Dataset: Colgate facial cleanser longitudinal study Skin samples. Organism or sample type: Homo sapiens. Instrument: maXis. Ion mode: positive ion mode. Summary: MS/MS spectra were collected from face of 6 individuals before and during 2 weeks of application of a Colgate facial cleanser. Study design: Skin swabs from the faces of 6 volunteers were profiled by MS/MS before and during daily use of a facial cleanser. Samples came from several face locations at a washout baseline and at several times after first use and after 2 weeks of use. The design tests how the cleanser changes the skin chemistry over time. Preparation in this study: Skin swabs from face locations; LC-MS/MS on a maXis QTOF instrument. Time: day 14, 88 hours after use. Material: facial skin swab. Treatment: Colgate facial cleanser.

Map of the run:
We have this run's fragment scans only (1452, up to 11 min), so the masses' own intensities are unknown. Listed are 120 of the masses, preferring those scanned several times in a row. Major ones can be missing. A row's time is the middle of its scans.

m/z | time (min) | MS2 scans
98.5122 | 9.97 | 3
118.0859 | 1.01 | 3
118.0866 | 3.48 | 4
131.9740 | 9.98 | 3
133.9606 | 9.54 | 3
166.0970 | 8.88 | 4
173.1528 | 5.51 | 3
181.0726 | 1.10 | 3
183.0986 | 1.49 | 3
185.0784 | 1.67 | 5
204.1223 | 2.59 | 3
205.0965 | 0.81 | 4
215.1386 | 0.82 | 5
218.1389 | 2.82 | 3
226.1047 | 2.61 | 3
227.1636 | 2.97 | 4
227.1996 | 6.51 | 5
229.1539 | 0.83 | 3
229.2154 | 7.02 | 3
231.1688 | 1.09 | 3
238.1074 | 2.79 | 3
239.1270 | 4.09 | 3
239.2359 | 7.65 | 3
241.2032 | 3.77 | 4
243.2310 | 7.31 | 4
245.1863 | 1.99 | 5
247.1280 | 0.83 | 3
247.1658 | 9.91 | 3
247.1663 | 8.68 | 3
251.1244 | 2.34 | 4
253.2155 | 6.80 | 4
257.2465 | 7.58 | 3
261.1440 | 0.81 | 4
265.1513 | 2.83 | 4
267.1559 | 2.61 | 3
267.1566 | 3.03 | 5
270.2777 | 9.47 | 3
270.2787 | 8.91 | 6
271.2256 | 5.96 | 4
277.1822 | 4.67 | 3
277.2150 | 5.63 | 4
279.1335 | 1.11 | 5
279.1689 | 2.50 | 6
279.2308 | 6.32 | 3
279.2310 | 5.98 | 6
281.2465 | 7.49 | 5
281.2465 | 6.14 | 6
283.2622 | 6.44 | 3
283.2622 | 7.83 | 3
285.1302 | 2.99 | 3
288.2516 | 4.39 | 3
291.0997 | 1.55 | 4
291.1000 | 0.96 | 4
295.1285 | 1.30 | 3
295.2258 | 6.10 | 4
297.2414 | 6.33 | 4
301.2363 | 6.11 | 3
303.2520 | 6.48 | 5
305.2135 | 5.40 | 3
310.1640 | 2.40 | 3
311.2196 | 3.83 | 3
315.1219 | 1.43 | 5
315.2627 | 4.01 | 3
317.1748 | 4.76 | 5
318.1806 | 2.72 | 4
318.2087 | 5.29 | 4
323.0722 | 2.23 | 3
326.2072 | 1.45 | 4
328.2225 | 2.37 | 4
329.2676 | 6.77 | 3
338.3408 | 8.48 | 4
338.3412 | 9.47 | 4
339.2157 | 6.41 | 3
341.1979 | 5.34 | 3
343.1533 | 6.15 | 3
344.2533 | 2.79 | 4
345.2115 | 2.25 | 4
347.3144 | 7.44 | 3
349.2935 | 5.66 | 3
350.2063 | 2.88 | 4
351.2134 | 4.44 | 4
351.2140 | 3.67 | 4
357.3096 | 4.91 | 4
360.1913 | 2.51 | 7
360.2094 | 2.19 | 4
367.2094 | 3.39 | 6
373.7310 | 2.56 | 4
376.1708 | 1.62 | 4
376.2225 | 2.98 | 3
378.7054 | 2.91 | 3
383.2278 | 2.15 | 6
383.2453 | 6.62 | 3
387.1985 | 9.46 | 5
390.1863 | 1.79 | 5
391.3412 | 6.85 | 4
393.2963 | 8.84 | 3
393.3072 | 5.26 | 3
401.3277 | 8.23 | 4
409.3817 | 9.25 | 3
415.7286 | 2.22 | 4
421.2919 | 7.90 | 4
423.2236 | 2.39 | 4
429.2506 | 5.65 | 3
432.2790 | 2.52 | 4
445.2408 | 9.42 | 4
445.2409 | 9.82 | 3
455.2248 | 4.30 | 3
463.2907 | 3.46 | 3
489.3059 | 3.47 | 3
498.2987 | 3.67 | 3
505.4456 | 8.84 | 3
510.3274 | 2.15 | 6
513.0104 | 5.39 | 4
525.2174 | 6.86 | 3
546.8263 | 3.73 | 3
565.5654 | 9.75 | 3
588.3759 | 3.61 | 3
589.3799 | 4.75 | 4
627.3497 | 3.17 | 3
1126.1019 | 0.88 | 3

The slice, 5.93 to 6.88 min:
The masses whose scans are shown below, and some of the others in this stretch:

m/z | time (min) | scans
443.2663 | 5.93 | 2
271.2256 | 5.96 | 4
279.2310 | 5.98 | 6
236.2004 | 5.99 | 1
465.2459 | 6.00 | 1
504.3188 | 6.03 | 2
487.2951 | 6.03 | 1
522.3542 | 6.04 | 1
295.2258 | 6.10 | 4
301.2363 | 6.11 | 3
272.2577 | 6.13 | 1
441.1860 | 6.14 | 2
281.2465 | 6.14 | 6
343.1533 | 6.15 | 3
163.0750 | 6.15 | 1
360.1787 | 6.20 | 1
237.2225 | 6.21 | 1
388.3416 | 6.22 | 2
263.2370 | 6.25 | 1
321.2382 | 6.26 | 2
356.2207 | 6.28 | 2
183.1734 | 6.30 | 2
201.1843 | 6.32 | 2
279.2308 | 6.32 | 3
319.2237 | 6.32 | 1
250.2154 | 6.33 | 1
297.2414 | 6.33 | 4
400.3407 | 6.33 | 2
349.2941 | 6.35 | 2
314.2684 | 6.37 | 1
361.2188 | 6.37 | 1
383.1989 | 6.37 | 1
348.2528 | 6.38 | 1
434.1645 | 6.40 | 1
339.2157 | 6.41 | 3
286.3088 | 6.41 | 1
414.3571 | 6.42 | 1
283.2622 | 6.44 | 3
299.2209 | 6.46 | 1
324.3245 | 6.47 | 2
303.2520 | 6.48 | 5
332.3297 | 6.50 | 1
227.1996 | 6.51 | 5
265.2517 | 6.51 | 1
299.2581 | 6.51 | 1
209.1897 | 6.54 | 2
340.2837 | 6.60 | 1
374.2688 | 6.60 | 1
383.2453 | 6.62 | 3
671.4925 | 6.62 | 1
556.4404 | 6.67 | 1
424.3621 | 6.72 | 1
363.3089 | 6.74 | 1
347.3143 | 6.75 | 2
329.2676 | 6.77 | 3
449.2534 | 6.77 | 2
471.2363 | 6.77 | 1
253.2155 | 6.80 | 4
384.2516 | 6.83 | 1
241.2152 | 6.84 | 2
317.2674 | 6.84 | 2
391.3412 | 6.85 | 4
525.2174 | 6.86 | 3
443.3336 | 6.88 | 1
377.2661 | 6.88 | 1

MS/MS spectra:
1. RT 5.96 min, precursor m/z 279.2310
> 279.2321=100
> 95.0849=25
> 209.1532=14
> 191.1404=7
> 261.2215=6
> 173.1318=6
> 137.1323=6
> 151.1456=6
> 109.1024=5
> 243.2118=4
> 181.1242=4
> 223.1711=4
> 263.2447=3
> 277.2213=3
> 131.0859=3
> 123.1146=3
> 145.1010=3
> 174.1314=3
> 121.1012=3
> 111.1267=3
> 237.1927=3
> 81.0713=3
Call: Ion formula C18H31O2+; adduct and structure open. (p = 1.00).
Peaks:
95.0849: C7H11+
121.1012: C9H13+
131.0859: C10H11+
137.1323: C10H17+
145.1010: C11H13+
209.1532: C13H21O2+
243.2118: C18H27+
261.2215: C18H29O+
279.2321: C18H31O2+ (precursor)

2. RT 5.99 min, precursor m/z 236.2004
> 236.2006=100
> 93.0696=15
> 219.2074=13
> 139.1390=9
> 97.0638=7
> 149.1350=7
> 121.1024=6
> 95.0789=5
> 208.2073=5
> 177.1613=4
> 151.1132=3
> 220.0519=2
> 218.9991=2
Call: Ion C15H26NO+, likely [M+H]+ of C15H25NO; structure open.

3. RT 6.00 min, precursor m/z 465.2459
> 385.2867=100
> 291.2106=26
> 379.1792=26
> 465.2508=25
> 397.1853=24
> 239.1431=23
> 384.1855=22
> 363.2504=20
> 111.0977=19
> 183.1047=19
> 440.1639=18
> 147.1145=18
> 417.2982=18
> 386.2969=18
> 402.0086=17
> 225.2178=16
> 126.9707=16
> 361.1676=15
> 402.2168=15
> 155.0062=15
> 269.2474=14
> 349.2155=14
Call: Tentative composition C20H42NaO8S+. This scan alone may not settle the call. Some main peaks are unassigned, so the spectrum may be mixed.

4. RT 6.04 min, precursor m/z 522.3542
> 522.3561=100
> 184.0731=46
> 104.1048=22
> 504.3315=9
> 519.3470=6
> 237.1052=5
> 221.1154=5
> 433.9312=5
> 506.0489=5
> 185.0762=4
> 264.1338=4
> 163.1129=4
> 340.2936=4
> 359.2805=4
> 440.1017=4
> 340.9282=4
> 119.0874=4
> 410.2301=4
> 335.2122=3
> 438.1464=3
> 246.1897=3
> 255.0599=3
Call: Ion formula C26H53NO7P+; adduct and structure open. (p = 0.98). Class: Glycerophospholipids.
Peaks:
184.0731: C5H15NO4P+
221.1154: C13H17O3+
264.1338: C11H23NO4P+
410.2301: C18H37NO7P+
522.3561: C26H53NO7P+ (precursor)

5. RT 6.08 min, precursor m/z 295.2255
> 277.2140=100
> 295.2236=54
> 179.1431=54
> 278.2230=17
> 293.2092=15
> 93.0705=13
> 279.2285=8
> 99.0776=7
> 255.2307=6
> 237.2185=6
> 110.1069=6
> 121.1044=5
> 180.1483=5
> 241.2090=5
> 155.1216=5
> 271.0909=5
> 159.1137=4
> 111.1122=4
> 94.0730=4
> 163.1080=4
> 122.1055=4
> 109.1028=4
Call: Ion C18H31O3+, likely [M+H]+ of C18H30O3; structure open. (p = 0.90). Class: Fatty Acyls.
Peaks:
93.0705: C7H9+
179.1431: C12H19O+
277.2140: C18H29O2+
295.2236: C18H31O3+ (precursor)

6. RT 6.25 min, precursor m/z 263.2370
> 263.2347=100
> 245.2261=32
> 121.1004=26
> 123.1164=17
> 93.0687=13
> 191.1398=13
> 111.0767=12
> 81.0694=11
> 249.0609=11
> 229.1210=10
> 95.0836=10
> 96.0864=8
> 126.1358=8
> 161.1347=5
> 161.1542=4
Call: Ion formula C18H31O+; adduct and structure open. (p = 0.99).
Peaks:
81.0694: C6H9+
93.0687: C7H9+
121.1004: C9H13+
123.1164: C9H15+
245.2261: C18H29+
263.2347: C18H31O+ (precursor)

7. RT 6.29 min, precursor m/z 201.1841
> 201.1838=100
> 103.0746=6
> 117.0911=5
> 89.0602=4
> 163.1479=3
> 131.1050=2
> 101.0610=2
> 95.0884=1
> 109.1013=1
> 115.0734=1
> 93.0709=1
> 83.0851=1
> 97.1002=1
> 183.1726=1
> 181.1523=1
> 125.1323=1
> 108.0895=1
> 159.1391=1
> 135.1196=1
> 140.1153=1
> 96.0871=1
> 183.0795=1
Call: Ion formula C12H25O2+; adduct and structure open. (p = 1.00). Class: Fatty Acyls.
Peaks:
83.0851: C6H11+
93.0709: C7H9+
97.1002: C7H13+
103.0746: C5H11O2+
109.1013: C8H13+
117.0911: C6H13O2+
125.1323: C9H17+
183.1726: C12H23O+
201.1838: C12H25O2+ (precursor)

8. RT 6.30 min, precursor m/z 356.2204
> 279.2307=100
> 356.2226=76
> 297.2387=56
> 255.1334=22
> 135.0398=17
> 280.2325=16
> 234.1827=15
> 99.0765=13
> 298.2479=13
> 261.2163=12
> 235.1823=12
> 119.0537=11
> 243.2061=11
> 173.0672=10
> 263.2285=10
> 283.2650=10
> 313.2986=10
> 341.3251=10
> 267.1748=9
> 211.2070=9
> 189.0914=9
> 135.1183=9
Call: Tentative composition C22H30NO3+. This scan alone may not settle the call. Some main peaks are unassigned, so the spectrum may be mixed.

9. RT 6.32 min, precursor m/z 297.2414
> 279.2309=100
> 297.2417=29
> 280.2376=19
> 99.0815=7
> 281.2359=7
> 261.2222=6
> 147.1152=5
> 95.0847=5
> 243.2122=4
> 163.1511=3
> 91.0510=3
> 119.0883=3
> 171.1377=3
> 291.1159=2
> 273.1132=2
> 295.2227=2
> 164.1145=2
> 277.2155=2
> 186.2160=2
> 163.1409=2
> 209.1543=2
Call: Ion C18H33O3+, likely [M+H]+ of C18H32O3; structure open. (p = 0.90).
Peaks:
95.0847: C7H11+
99.0815: C6H11O+
261.2222: C18H29O+
279.2309: C18H31O2+
297.2417: C18H33O3+ (precursor)

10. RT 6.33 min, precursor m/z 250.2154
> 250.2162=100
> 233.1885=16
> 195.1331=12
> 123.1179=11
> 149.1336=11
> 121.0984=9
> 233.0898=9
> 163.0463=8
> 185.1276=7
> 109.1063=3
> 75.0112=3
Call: Tentative composition C16H28NO+.

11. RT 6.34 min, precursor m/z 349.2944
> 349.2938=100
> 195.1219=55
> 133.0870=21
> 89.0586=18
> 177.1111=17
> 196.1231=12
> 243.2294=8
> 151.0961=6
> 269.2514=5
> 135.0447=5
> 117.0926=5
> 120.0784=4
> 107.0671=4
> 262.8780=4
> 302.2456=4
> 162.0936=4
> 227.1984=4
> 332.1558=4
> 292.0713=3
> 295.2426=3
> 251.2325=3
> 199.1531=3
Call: Ion C19H41O5+, likely [M+H]+ of C19H40O5; structure open. (p = 0.92). Class: Organooxygen compounds.
Structure candidates for C19H40O5 [M+H]+, most likely first:
2-[2-[2-(2-undecoxyethoxy)ethoxy]ethoxy]ethanol, CCCCCCCCCCCOCCOCCOCCOCCO, p=7%
2-[2-[2-(2-undecan-2-yloxyethoxy)ethoxy]ethoxy]ethanol, CCCCCCCCCC(C)OCCOCCOCCOCCO, p=6%
something else, p=87%
Peaks:
151.0961: C6H15O4+
195.1219: C8H19O5+
243.2294: C15H31O2+
349.2938: C19H41O5+ (precursor)

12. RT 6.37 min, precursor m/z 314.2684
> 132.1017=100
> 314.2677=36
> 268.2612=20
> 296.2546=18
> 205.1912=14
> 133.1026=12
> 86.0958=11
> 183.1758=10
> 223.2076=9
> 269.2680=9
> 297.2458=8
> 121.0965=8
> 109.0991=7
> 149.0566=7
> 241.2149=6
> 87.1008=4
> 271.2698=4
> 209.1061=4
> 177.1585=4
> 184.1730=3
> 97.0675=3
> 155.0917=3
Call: Elutes with scan 9, and together they fit one molecule, C18H32O3, as [M+H]+ there and [M+NH4]+ here. So this ion is probably C18H36NO3+.
Structure candidates for C18H35NO3 [M+H]+, most likely first:
2-(dodecanoylamino)-4-methylpentanoic acid, CCCCCCCCCCCC(=O)NC(CC(C)C)C(=O)O, p=15%
2-(dodecanoylamino)hexanoic acid, CCCCCCCCCCCC(=O)NC(CCCC)C(=O)O, p=4%
something else, p=81%
Peaks:
86.0958: C5H12N+
132.1017: C6H14NO2+
241.2149: C15H29O2+
268.2612: C17H34NO+
314.2677: C18H36NO3+ (precursor)

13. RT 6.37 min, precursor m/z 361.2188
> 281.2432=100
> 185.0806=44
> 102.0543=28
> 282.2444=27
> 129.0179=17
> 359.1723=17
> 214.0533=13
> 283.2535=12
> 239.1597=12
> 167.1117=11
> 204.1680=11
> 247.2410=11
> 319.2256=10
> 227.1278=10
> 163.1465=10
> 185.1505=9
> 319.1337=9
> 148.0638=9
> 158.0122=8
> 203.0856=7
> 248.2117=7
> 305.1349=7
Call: Ion formula C18H33O7+; adduct and structure open. This scan alone may not settle the call. Some main peaks are unassigned, so the spectrum may be mixed.

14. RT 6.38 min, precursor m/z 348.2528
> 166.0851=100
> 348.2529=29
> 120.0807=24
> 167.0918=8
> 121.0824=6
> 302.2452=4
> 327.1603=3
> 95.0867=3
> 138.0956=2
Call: Ranked ion formulas (unconfirmed): C21H34NO3+ 0.94. Top candidate: [M+H]+ of C21H33NO3. Under C21H34NO3+: assigned ions: 302.2452 C20H32NO+, 166.0851 C9H12NO2+, 120.0807 C8H10N+. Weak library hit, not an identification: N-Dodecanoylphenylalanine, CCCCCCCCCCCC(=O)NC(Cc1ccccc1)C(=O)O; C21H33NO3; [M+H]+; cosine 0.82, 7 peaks.

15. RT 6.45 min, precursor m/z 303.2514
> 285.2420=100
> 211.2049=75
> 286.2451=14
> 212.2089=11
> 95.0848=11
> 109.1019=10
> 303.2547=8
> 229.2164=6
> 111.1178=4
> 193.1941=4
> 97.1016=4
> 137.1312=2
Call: C17H34O4, seen as [M+H]+: MG 14:0. Compound class: monoacylglycerol.
Peaks:
95.0848: C7H11+
97.1016: C7H13+
109.1019: C8H13+
111.1178: C8H15+
137.1312: C10H17+
193.1941: C14H25+
211.2049: C14H27O+
229.2164: C14H29O2+
285.2420: C17H33O3+
303.2547: C17H35O4+ (precursor)

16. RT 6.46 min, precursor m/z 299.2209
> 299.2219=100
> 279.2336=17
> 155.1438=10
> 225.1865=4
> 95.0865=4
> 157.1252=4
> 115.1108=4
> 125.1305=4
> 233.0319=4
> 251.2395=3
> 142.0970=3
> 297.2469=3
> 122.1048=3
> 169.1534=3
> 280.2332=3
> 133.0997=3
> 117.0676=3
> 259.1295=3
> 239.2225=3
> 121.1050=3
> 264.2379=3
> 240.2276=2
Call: Fragments with one fitting formula: 155.1438 C10H19O+, 95.0865 C7H11+.

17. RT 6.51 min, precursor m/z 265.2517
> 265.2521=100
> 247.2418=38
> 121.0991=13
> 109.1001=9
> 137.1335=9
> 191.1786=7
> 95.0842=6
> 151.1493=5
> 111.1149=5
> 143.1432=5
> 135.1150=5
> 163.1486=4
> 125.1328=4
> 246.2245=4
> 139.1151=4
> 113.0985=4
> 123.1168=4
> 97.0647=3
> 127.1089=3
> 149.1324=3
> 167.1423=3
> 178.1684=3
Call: Ion formula C18H33O+; adduct and structure open. (p = 1.00).
Peaks:
95.0842: C7H11+
97.0647: C6H9O+
109.1001: C8H13+
123.1168: C9H15+
125.1328: C9H17+
137.1335: C10H17+
143.1432: C9H19O+
149.1324: C11H17+
163.1486: C12H19+
167.1423: C11H19O+
191.1786: C14H23+
247.2418: C18H31+
265.2521: C18H33O+ (precursor)

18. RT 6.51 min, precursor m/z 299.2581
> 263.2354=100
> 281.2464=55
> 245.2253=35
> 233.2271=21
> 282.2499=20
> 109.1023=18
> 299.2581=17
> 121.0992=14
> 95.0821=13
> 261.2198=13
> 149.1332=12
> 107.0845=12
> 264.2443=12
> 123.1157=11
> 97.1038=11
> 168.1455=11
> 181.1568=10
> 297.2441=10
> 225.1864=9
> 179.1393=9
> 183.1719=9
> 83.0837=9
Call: Ion C18H35O3+, likely [M+H]+ of C18H34O3; structure open. (p = 0.84).
Peaks:
107.0845: C8H11+
109.1023: C8H13+
123.1157: C9H15+
149.1332: C11H17+
225.1864: C14H25O2+
233.2271: C17H29+
245.2253: C18H29+
263.2354: C18H31O+
281.2464: C18H33O2+
299.2581: C18H35O3+ (precursor)

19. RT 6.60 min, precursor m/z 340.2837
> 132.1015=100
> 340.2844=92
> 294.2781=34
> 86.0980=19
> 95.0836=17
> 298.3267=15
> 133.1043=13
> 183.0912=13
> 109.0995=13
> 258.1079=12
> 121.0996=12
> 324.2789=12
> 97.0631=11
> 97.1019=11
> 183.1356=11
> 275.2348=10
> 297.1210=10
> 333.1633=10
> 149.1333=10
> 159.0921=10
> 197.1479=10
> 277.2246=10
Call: Tentatively the lipid FA 14:1 amide of leucine (C20H37NO3, [M+H]+).

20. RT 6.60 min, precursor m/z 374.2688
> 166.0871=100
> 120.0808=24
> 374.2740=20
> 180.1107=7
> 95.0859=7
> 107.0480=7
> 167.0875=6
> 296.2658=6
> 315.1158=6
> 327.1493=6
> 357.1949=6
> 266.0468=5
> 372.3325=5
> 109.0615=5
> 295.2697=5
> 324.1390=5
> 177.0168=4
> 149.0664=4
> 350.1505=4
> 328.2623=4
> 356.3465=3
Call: Ion C23H36NO3+, likely [M+H]+ of C23H35NO3; structure open. (p = 0.93). Class: Carboxylic acids and derivatives.
Structure candidates for C23H37NO4 [M+H-H2O]+, most likely first:
3-hydroxytetradecanoyl phenylalanine, CCCCCCCCCCCC(O)CC(=O)NC(Cc1ccccc1)C(=O)O, p=10%
something else, p=90%
Peaks:
95.0859: C7H11+
107.0480: C7H7O+
120.0808: C8H10N+
166.0871: C9H12NO2+

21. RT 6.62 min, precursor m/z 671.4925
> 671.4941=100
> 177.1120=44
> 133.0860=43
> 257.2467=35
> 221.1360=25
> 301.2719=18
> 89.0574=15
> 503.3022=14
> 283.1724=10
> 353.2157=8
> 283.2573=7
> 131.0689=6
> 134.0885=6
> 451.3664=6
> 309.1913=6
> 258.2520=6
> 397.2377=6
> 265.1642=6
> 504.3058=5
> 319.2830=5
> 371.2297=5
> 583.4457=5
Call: Ion C34H71O12+, likely [M+H]+ of C34H70O12; structure open. (p = 0.90). Class: Organooxygen compounds.
Structure candidates for C34H70O12 [M+H]+, most likely first:
CCCCCCCCCCCCOCCOCCOCCOCCOCCOCCOCCOCCOCCOCCOCCO, p=45%
something else, p=55%
Peaks:
131.0689: C6H11O3+
133.0860: C6H13O3+
177.1120: C8H17O4+
257.2467: C16H33O2+
265.1642: C12H25O6+
283.1724: C12H27O7+
301.2719: C18H37O3+
309.1913: C14H29O7+
319.2830: C18H39O4+
353.2157: C16H33O8+
371.2297: C16H35O9+
503.3022: C22H47O12+
671.4941: C34H71O12+ (precursor)

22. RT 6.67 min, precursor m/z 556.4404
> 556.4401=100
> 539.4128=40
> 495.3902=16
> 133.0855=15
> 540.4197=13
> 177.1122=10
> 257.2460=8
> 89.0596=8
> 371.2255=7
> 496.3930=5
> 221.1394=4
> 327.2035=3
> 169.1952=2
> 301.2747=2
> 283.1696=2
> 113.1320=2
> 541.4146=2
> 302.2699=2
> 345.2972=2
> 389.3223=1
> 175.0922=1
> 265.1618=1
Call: Ion C28H62NO9+, likely [M+NH4]+ of C28H58O9; structure open. (p = 0.96). Class: Organooxygen compounds.
Structure candidates for C28H58O9 [M+NH4]+, most likely first:
Octaethylene glycol monododecyl ether, CCCCCCCCCCCCOCCOCCOCCOCCOCCOCCOCCOCCO, p=46%
something else, p=54%
Peaks:
89.0596: C4H9O2+
113.1320: C8H17+
133.0855: C6H13O3+
169.1952: C12H25+
177.1122: C8H17O4+
221.1394: C10H21O5+
257.2460: C16H33O2+
301.2747: C18H37O3+
327.2035: C14H31O8+
371.2255: C16H35O9+
495.3902: C26H55O8+
539.4128: C28H59O9+

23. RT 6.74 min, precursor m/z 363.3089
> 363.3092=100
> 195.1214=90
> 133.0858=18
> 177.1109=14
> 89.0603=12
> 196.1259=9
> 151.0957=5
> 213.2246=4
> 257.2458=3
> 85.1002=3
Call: C20H42O5, [M+H]+: 3,6,9,12-Tetraoxatetracosan-1-ol or an isomer (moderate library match). CCCCCCCCCCCCOCCOCCOCCOCCO Chain, branch and double-bond positions are not determined.
Peaks:
151.0957: C6H15O4+
195.1214: C8H19O5+
257.2458: C16H33O2+
363.3092: C20H43O5+ (precursor)

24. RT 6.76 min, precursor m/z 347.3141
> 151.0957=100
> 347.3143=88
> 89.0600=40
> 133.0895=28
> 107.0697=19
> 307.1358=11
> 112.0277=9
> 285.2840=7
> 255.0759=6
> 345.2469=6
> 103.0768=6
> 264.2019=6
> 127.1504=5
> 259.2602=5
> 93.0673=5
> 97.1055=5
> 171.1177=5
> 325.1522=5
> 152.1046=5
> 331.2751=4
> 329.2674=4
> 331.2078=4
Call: Ion C20H43O4+, likely [M+H]+ of C20H42O4; structure open. (p = 0.93). Class: Organooxygen compounds.
Structure candidates for C20H42O4 [M+H]+, most likely first:
2-[2-(2-tetradecoxyethoxy)ethoxy]ethanol, CCCCCCCCCCCCCCOCCOCCOCCO, p=38%
2-[2-(2-tetradecan-7-yloxyethoxy)ethoxy]ethanol, CCCCCCCC(CCCCCC)OCCOCCOCCO, p=5%
2-[2-(2-tetradecan-5-yloxyethoxy)ethoxy]ethanol, CCCCCCCCCC(CCCC)OCCOCCOCCO, p=3%
something else, p=54%
Peaks:
107.0697: C4H11O3+
151.0957: C6H15O4+
347.3143: C20H43O4+ (precursor)

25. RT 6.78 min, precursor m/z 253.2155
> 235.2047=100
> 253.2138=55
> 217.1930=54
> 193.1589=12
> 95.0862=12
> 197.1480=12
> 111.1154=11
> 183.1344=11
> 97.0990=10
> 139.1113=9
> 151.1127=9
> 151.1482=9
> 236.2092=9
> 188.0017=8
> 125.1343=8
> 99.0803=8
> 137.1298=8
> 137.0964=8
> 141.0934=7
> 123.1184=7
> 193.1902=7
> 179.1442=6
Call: Ion formula C16H29O2+; adduct and structure open. (p = 0.99).
Peaks:
95.0862: C7H11+
99.0803: C6H11O+
111.1154: C8H15+
137.0964: C9H13O+
139.1113: C9H15O+
151.1127: C10H15O+
151.1482: C11H19+
179.1442: C12H19O+
193.1589: C13H21O+
217.1930: C16H25+
235.2047: C16H27O+
253.2138: C16H29O2+ (precursor)

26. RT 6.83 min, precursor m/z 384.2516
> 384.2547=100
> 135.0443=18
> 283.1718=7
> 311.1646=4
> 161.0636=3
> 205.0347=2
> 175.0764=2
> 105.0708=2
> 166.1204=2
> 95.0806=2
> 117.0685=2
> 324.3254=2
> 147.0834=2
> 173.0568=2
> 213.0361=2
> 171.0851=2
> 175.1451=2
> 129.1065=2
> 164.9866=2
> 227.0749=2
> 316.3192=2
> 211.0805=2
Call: Ion formula C24H34NO3+; adduct and structure open. (p = 0.99). Class: Benzodioxoles.
Peaks:
105.0708: C8H9+
117.0685: C9H9+
135.0443: C8H7O2+
175.0764: C11H11O2+
311.1646: C20H23O3+
384.2547: C24H34NO3+ (precursor)

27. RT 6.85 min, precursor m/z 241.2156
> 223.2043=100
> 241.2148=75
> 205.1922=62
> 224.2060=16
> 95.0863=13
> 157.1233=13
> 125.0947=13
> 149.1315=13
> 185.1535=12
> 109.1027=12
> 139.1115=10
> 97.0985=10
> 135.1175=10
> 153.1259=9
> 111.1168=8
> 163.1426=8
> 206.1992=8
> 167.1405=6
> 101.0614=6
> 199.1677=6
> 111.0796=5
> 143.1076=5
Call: Ion C15H29O2+, likely [M+H]+ of C15H28O2; structure open. (p = 0.93).
Peaks:
95.0863: C7H11+
111.0796: C7H11O+
111.1168: C8H15+
125.0947: C8H13O+
139.1115: C9H15O+
143.1076: C8H15O2+
153.1259: C10H17O+
157.1233: C9H17O2+
185.1535: C11H21O2+
199.1677: C12H23O2+
223.2043: C15H27O+
241.2148: C15H29O2+ (precursor)

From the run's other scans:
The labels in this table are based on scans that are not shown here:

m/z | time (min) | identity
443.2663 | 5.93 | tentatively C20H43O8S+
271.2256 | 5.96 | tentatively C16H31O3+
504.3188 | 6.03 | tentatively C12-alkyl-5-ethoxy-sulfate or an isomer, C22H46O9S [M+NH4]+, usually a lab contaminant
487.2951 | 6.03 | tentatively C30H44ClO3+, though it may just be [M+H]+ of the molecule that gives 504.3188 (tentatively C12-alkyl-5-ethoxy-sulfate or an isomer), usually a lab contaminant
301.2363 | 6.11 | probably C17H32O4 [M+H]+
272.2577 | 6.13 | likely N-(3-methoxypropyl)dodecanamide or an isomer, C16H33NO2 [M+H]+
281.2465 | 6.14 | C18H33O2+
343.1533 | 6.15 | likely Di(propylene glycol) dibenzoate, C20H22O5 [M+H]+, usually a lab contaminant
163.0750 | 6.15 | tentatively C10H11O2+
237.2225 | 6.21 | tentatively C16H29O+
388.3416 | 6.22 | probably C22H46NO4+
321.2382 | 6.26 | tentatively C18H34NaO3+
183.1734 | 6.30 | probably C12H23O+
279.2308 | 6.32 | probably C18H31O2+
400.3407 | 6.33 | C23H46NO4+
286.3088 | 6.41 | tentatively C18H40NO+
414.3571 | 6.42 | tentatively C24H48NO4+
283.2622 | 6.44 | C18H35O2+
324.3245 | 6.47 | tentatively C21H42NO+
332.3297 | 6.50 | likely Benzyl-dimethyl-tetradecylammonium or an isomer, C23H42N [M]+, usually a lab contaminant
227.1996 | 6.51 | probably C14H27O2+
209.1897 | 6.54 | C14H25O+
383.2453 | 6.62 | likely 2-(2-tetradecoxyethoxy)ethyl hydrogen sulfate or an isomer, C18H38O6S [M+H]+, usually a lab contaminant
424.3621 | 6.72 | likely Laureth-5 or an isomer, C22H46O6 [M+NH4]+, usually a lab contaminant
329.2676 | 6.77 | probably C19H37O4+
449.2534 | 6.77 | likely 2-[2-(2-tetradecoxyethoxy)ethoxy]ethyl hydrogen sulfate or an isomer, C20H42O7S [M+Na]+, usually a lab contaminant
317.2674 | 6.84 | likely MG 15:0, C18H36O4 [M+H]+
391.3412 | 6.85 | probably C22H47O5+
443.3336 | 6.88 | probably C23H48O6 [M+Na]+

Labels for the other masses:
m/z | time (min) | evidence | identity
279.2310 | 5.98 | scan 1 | C18H31O2+
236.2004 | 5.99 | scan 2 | probably C15H25NO [M+H]+
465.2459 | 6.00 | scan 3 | tentatively C20H42NaO8S+ (the spectrum may be mixed)
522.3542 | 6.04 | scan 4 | C26H53NO7P+
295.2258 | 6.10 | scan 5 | probably C18H30O3 [M+H]+
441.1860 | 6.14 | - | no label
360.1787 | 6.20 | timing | probably [M+NH4]+ of the molecule that gives 343.1533 (likely Di(propylene glycol) dibenzoate), usually a lab contaminant
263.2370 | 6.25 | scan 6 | C18H31O+
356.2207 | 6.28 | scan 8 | tentatively C22H30NO3+ (the spectrum may be mixed)
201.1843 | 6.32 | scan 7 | C12H25O2+
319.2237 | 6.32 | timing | probably [M+Na]+ of the molecule that gives 297.2414 (C18H32O3)
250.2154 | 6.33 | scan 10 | tentatively C16H28NO+
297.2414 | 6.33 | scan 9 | probably C18H32O3 [M+H]+
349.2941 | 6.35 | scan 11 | probably C19H40O5 [M+H]+
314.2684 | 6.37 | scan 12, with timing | probably [M+NH4]+ of the molecule that gives 297.2414 (C18H32O3)
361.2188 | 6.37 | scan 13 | probably C18H33O7+ (the spectrum may be mixed)
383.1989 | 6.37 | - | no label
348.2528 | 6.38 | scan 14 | no label
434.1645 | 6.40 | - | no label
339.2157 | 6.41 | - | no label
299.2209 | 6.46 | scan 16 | no label
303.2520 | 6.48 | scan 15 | putatively MG 14:0, C17H34O4 [M+H]+
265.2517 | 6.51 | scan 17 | C18H33O+
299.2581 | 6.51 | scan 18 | probably C18H34O3 [M+H]+
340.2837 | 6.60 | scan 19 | tentatively FA 14:1 amide of leucine, C20H37NO3 [M+H]+
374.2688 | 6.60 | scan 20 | probably C23H35NO3 [M+H]+
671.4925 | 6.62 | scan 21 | probably C34H70O12 [M+H]+
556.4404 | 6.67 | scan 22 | probably C28H58O9 [M+NH4]+
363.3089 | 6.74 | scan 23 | tentatively 3,6,9,12-Tetraoxatetracosan-1-ol or an isomer, C20H42O5 [M+H]+, usually a lab contaminant
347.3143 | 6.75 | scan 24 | probably C20H42O4 [M+H]+
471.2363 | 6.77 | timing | probably [M+2Na-H]+ of the molecule that gives 449.2534 (C20H42O7S), usually a lab contaminant
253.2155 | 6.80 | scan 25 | C16H29O2+
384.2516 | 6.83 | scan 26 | C24H34NO3+
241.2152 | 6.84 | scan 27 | probably C15H28O2 [M+H]+
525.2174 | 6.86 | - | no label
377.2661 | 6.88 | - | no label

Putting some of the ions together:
- At 6.15 min, 2 masses probably come from one molecule, likely Di(propylene glycol) dibenzoate (C20H22O5), usually a lab contaminant: 343.1533 [M+H]+ and 360.1787 [M+NH4]+.
- At 6.33 min, 3 masses probably come from one molecule, C18H32O3: 297.2414 [M+H]+, 319.2237 [M+Na]+ and 314.2684 [M+NH4]+.
- At 6.77 min, 2 masses probably come from one molecule, likely 2-[2-(2-tetradecoxyethoxy)ethoxy]ethyl hydrogen sulfate or an isomer (C20H42O7S), usually a lab contaminant: 449.2534 [M+Na]+ and 471.2363 [M+2Na-H]+.